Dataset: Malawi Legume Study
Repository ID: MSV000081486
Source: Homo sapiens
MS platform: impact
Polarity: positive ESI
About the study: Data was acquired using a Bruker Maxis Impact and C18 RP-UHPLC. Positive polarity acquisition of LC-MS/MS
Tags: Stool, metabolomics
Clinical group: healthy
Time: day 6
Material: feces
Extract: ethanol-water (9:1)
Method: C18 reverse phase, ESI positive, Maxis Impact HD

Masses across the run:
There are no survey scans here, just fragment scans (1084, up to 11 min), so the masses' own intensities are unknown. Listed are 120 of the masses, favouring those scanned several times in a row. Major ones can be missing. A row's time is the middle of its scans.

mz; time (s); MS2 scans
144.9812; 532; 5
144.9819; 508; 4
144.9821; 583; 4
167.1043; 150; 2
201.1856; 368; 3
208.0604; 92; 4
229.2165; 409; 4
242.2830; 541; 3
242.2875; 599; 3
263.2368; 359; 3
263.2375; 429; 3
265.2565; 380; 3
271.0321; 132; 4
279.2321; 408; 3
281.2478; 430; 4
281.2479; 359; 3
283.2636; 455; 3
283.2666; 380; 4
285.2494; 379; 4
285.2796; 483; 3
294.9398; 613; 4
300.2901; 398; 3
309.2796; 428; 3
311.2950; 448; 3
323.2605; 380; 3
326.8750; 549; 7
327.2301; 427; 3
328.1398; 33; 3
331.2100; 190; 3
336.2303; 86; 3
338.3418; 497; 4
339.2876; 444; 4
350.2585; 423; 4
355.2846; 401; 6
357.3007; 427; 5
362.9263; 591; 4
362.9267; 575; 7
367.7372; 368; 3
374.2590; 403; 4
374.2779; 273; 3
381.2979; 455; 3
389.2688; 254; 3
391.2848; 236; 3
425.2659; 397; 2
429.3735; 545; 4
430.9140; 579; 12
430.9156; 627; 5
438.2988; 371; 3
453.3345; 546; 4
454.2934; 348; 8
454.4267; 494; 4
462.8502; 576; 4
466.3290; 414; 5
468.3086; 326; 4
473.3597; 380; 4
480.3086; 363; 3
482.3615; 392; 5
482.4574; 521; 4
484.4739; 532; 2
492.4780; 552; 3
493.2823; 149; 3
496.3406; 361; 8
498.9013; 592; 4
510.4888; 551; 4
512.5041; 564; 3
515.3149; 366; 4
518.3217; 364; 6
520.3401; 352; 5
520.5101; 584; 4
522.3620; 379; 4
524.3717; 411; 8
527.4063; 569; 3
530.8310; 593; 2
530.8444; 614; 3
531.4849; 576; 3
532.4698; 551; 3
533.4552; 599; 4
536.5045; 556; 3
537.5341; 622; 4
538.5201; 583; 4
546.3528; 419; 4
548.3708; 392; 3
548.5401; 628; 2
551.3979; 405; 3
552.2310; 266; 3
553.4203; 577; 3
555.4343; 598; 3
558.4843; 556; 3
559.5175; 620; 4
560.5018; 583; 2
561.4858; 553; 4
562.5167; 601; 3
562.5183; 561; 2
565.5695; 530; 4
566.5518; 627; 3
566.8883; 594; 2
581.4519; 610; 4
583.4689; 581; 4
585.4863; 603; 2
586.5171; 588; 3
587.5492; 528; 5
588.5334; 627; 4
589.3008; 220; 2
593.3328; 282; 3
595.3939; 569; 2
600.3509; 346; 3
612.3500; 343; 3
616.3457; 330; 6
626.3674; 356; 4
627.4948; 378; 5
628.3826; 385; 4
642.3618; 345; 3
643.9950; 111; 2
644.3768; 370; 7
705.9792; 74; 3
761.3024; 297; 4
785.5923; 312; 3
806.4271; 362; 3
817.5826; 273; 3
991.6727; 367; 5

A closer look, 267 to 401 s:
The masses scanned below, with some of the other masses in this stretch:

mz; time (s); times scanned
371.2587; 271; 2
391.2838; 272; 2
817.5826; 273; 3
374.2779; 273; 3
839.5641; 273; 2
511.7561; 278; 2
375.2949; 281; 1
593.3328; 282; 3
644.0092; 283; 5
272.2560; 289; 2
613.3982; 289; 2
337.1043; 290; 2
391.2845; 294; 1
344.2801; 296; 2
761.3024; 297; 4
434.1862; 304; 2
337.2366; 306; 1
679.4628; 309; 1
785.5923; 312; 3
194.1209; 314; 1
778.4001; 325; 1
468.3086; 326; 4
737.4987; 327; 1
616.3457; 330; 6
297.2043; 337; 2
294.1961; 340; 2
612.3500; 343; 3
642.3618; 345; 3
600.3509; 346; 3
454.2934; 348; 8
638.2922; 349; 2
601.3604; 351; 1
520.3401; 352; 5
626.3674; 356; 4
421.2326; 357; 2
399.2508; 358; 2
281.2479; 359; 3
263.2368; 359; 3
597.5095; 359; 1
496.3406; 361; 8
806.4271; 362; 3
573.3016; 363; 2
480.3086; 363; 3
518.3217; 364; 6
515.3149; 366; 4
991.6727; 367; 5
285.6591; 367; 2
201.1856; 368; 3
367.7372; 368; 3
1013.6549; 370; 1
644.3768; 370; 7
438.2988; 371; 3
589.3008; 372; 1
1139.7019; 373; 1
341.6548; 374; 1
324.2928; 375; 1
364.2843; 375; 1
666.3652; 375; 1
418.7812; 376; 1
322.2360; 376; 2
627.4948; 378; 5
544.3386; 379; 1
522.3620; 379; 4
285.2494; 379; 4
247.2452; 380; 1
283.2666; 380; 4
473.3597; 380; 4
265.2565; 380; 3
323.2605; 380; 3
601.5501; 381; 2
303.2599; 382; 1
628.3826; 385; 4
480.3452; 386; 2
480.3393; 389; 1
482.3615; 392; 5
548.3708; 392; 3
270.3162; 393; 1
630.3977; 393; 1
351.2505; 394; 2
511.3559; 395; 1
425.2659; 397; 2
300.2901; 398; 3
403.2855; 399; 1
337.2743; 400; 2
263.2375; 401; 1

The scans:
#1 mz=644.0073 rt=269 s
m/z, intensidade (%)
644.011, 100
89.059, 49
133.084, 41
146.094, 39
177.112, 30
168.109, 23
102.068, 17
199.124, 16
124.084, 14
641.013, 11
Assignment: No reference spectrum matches. No formula scored well. Small ions: 89.059 C4H9O2+.

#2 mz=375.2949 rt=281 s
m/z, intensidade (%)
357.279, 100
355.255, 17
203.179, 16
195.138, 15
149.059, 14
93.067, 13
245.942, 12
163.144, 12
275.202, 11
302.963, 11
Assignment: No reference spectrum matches. No formula scored well.

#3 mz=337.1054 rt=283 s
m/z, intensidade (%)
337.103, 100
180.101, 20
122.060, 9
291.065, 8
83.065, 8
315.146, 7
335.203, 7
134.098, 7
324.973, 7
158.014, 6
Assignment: Ion formula C18H18NaO5+; adduct and structure open. This ion alone may not settle the call.

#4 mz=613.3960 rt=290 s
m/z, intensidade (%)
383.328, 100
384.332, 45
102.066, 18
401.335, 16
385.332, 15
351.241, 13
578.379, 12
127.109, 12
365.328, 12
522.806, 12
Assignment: Ion formula C33H57O10+; adduct and structure open. A better scan would help confirm this.

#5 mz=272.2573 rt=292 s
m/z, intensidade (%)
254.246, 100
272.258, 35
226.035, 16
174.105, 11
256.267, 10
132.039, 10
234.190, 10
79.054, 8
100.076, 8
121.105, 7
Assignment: Ion formula C16H34NO2+; adduct and structure open. A better scan would help confirm this.

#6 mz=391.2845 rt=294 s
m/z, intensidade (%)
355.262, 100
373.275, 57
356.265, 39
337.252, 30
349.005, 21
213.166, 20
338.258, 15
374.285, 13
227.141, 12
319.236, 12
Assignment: Fragments: 355.262 C24H35O2+, 337.252 C24H33O+. Ion formula C24H39O4+; adduct and structure open.

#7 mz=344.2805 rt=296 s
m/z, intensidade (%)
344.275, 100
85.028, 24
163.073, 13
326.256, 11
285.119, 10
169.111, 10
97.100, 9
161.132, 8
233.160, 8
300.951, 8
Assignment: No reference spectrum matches. No formula scored well. Small ions: 97.100 C7H13+, 85.028 C4H5O2+.

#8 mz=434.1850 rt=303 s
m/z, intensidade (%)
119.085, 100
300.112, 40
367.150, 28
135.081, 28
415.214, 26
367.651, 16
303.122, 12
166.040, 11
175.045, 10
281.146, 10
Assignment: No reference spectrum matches. No formula scored well. Small ions: 135.081 C9H11O+, 119.085 C9H11+.

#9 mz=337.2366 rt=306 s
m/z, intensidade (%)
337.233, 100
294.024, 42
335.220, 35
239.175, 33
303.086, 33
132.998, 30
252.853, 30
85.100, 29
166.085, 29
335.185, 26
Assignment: Best ion formula, uncertain: C20H33O4+. A better scan would help confirm this.

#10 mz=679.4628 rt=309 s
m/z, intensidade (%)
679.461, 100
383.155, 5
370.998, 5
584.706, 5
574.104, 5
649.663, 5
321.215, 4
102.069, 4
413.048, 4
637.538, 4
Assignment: Best ion formula, uncertain: C33H68NaO12+. This ion alone may not settle the call.

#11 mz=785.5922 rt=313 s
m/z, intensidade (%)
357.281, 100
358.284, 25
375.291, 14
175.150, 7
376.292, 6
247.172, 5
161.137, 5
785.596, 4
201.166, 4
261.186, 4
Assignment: Ion formula C48H81O8+; adduct and structure open. A better scan would help confirm this.

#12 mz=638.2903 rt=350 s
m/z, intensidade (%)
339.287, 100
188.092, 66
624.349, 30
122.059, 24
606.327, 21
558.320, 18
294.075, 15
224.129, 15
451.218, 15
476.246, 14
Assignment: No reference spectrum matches. No formula scored well. Precursor loses HPO3 to 558.320.

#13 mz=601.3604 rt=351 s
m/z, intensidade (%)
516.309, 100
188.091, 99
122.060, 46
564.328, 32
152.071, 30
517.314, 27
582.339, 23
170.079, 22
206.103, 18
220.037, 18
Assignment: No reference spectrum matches. No formula scored well. Small ions: 152.071 C8H10NO2+, 122.060 C7H8NO+.

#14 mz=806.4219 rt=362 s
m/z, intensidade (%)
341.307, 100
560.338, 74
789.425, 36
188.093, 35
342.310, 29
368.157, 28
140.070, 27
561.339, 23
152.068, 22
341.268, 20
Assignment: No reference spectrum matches. No formula scored well.

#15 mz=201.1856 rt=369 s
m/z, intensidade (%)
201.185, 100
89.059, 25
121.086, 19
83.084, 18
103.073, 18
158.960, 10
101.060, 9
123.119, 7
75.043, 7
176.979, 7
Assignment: Best ion formula, uncertain: C12H25O2+.

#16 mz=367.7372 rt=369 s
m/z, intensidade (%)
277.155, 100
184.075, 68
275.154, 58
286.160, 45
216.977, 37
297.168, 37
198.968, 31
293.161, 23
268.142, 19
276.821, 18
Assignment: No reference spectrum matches. No formula scored well.

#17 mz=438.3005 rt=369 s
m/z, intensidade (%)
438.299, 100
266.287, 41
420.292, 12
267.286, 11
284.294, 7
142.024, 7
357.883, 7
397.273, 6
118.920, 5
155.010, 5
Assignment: Ion formula C21H45NO6P+; adduct and structure open. A better scan would help confirm this.

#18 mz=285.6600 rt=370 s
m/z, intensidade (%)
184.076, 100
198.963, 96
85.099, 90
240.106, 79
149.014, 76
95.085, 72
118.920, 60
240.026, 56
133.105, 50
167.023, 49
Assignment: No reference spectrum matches. No formula scored well.

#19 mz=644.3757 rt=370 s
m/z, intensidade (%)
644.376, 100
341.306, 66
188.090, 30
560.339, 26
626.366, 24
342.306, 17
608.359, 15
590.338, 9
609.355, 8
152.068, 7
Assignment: Likely formula C29H58NO12P ([M+H]+, ion C29H59NO12P+). Class: Glycerophospholipids.
Candidates for C29H58NO12P [M+H]+, with the chance of each: CCCCCCCCCCCCCCCCCC(=O)OCC(O)COP(=O)(O)OCCNCC1(O)OCC(O)C(O)C1O, p=0.32 | CCCCCCCCCCCCCCCCCC(=O)OC(CO)COP(=O)(O)OCCNCC1(O)OCC(O)C(O)C1O, p=0.17 | other, p=0.51

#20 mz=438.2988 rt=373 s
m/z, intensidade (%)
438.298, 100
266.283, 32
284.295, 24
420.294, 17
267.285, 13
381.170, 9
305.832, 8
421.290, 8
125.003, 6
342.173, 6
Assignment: Assigned ions: 284.295 C18H38NO+, 266.283 C18H36N+. Best ion formula, uncertain: C21H45NO6P+.

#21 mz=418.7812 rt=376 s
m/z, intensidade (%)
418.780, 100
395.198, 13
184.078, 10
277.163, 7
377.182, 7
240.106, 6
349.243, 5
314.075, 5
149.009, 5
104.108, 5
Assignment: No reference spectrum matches. No formula scored well. Small ions: 104.108 C5H14NO+.

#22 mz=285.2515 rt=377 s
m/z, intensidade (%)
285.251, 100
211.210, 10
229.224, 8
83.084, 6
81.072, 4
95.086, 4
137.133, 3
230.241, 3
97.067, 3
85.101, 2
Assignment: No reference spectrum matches. No formula scored well. Small ions: 85.101 C6H13+.

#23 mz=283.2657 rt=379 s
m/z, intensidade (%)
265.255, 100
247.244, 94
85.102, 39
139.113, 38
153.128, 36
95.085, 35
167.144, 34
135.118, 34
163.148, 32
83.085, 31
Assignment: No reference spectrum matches. No formula scored well. Precursor loses H2O to 265.255, 2 H2O to 247.244. Small ions: 85.102 C6H13+, 83.085 C6H11+.

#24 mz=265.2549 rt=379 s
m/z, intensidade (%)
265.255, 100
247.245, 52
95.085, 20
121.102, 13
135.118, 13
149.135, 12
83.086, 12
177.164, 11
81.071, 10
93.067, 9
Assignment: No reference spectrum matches. No formula scored well. Small ions: 83.086 C6H11+.

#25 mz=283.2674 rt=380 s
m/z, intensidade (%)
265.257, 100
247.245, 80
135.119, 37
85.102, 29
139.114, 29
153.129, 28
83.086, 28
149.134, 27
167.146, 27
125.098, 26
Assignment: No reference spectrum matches. No formula scored well. Precursor loses H2O to 265.257, 2 H2O to 247.245. Small ions: 83.086 C6H11+.

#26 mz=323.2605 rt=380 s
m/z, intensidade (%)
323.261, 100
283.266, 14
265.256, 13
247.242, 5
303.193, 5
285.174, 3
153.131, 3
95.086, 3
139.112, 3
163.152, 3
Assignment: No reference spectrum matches. No formula scored well. Small ions: 95.086 C7H11+.

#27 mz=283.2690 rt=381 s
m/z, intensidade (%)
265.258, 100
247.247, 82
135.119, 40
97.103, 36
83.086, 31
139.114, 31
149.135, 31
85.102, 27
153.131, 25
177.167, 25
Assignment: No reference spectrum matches. No formula scored well. Precursor loses H2O to 265.258, 2 H2O to 247.247.

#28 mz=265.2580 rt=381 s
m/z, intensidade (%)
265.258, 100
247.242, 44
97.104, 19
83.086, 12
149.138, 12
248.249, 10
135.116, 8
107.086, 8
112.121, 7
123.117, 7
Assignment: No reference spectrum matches. No formula scored well.

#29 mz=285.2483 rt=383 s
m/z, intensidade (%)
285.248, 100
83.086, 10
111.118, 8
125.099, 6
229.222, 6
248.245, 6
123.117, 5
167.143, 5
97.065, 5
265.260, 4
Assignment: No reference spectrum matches. No formula scored well. Small ions: 83.086 C6H11+.

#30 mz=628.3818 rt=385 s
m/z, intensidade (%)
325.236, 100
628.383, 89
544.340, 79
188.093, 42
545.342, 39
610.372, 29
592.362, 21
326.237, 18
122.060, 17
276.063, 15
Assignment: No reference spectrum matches. No formula scored well. Small ions: 122.060 C7H8NO+.

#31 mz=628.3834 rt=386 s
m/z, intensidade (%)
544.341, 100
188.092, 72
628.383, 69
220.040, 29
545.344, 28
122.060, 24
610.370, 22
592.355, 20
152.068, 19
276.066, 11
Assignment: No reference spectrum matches. No formula scored well. Precursor loses H2O to 610.370. Small ions: 122.060 C7H8NO+.

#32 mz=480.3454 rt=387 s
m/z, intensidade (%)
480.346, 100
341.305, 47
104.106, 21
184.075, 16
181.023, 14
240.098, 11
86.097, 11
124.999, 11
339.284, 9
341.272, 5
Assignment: Fragments: 341.305 C21H41O3+, 124.999 C2H6O4P+, 104.106 C5H14NO+, 86.097 C5H12N+. Likely the lipid LPC O-16:1 (C24H50NO6P, [M+H]+).

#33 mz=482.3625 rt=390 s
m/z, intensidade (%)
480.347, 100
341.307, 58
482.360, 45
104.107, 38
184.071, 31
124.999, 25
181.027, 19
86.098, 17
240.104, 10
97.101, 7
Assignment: Ion formula C24H53NO6P+; adduct and structure open. A better scan would help confirm this.

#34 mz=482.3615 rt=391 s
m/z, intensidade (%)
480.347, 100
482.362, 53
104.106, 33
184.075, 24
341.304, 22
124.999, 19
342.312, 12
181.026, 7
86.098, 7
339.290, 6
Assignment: Ion formula C24H53NO6P+; adduct and structure open. A better scan would help confirm this.

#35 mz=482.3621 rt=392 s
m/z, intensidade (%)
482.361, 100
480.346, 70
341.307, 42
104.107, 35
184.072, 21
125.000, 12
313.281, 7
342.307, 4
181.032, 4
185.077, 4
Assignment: Best ion formula, uncertain: C24H53NO6P+. A better scan would help confirm this.

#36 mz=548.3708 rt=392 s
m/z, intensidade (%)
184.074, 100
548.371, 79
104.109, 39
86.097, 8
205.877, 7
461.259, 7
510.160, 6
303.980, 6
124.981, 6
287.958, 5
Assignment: Ion formula C28H55NO7P+; adduct and structure open.

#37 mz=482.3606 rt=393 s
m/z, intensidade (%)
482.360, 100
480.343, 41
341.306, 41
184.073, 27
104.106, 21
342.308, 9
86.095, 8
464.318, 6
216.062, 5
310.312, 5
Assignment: Best ion formula, uncertain: C24H53NO6P+. A better scan would help confirm this.

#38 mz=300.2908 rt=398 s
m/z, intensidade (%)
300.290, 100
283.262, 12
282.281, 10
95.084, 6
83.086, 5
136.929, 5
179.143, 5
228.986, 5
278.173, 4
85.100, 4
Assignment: Fragments: 283.262 C18H35O2+, 95.084 C7H11+, 83.086 C6H11+. Ion formula C18H38NO2+; adduct and structure open.

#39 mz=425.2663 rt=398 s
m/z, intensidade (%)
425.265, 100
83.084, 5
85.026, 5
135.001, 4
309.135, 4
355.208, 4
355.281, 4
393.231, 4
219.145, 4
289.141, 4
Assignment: Best ion formula, uncertain: C27H37O4+. A better scan would help confirm this.

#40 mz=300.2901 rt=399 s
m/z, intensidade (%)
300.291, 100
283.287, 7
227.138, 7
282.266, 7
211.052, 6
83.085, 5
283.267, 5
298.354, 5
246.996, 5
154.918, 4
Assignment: Ion formula C18H38NO2+; adduct and structure open.

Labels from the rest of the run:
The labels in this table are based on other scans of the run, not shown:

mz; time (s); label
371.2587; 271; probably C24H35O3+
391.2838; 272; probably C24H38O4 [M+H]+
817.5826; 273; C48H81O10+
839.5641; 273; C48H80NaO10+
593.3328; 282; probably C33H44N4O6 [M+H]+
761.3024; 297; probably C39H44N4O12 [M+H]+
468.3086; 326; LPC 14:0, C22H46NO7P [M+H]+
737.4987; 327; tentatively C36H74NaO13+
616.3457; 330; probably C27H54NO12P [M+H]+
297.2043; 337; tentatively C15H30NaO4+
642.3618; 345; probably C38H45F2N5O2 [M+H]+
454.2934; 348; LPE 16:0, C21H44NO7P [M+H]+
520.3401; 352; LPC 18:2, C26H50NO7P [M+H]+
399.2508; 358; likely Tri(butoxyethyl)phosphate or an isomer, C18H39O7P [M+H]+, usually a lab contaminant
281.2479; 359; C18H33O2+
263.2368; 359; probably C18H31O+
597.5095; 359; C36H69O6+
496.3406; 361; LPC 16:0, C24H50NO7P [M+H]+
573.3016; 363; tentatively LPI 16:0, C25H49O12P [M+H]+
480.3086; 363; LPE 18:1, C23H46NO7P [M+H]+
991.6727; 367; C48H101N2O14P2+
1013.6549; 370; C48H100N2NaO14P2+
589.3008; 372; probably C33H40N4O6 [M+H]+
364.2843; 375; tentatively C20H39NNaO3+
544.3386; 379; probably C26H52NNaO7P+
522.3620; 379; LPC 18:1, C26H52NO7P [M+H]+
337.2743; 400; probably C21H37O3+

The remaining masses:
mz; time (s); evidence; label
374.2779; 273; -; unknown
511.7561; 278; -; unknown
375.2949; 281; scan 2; unknown
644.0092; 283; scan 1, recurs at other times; unknown (perhaps background, or a peak's tail)
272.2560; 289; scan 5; probably C16H34NO2+
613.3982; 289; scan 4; probably C33H57O10+
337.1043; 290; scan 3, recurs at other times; probably C18H18NaO5+ (perhaps background, or a peak's tail)
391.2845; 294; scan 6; probably C24H39O4+
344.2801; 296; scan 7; unknown
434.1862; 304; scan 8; unknown
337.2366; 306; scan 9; tentatively C20H33O4+
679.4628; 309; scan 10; tentatively C33H68NaO12+
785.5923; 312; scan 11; probably C48H81O8+
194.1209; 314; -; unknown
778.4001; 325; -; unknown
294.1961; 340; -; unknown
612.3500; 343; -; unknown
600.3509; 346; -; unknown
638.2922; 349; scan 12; unknown
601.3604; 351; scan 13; unknown
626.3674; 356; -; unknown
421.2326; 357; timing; probably [M+Na]+ of the molecule that gives 399.2508 (likely Tri(butoxyethyl)phosphate or an isomer), usually a lab contaminant
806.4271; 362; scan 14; unknown
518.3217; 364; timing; probably [M+Na]+ of the molecule that gives 496.3406 (LPC 16:0)
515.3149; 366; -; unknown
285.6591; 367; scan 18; unknown
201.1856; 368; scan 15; tentatively C12H25O2+
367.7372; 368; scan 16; unknown
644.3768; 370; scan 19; probably C29H58NO12P [M+H]+
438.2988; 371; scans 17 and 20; probably C21H45NO6P+
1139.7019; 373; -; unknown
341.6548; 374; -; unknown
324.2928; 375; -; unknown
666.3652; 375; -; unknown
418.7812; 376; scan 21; unknown
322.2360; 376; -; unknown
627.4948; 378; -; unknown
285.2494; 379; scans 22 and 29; unknown
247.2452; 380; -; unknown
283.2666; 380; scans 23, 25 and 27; unknown
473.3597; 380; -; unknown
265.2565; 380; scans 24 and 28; unknown
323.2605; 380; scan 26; unknown
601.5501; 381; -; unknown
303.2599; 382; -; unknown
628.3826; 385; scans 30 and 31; unknown
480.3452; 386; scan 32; likely LPC O-16:1, C24H50NO6P [M+H]+
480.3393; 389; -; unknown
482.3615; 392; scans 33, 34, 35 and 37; probably C24H53NO6P+
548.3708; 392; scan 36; probably C28H55NO7P+
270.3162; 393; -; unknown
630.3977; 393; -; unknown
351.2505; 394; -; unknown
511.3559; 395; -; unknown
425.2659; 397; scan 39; tentatively C27H37O4+
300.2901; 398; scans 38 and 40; probably C18H38NO2+
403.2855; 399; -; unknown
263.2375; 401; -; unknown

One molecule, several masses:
- At 358 s, 2 masses probably come from one molecule, likely Tri(butoxyethyl)phosphate or an isomer (C18H39O7P), usually a lab contaminant: 399.2508 [M+H]+ and 421.2326 [M+Na]+.
- At 361 s, 2 masses probably come from one molecule, LPC 16:0 (C24H50NO7P): 496.3406 [M+H]+ and 518.3217 [M+Na]+.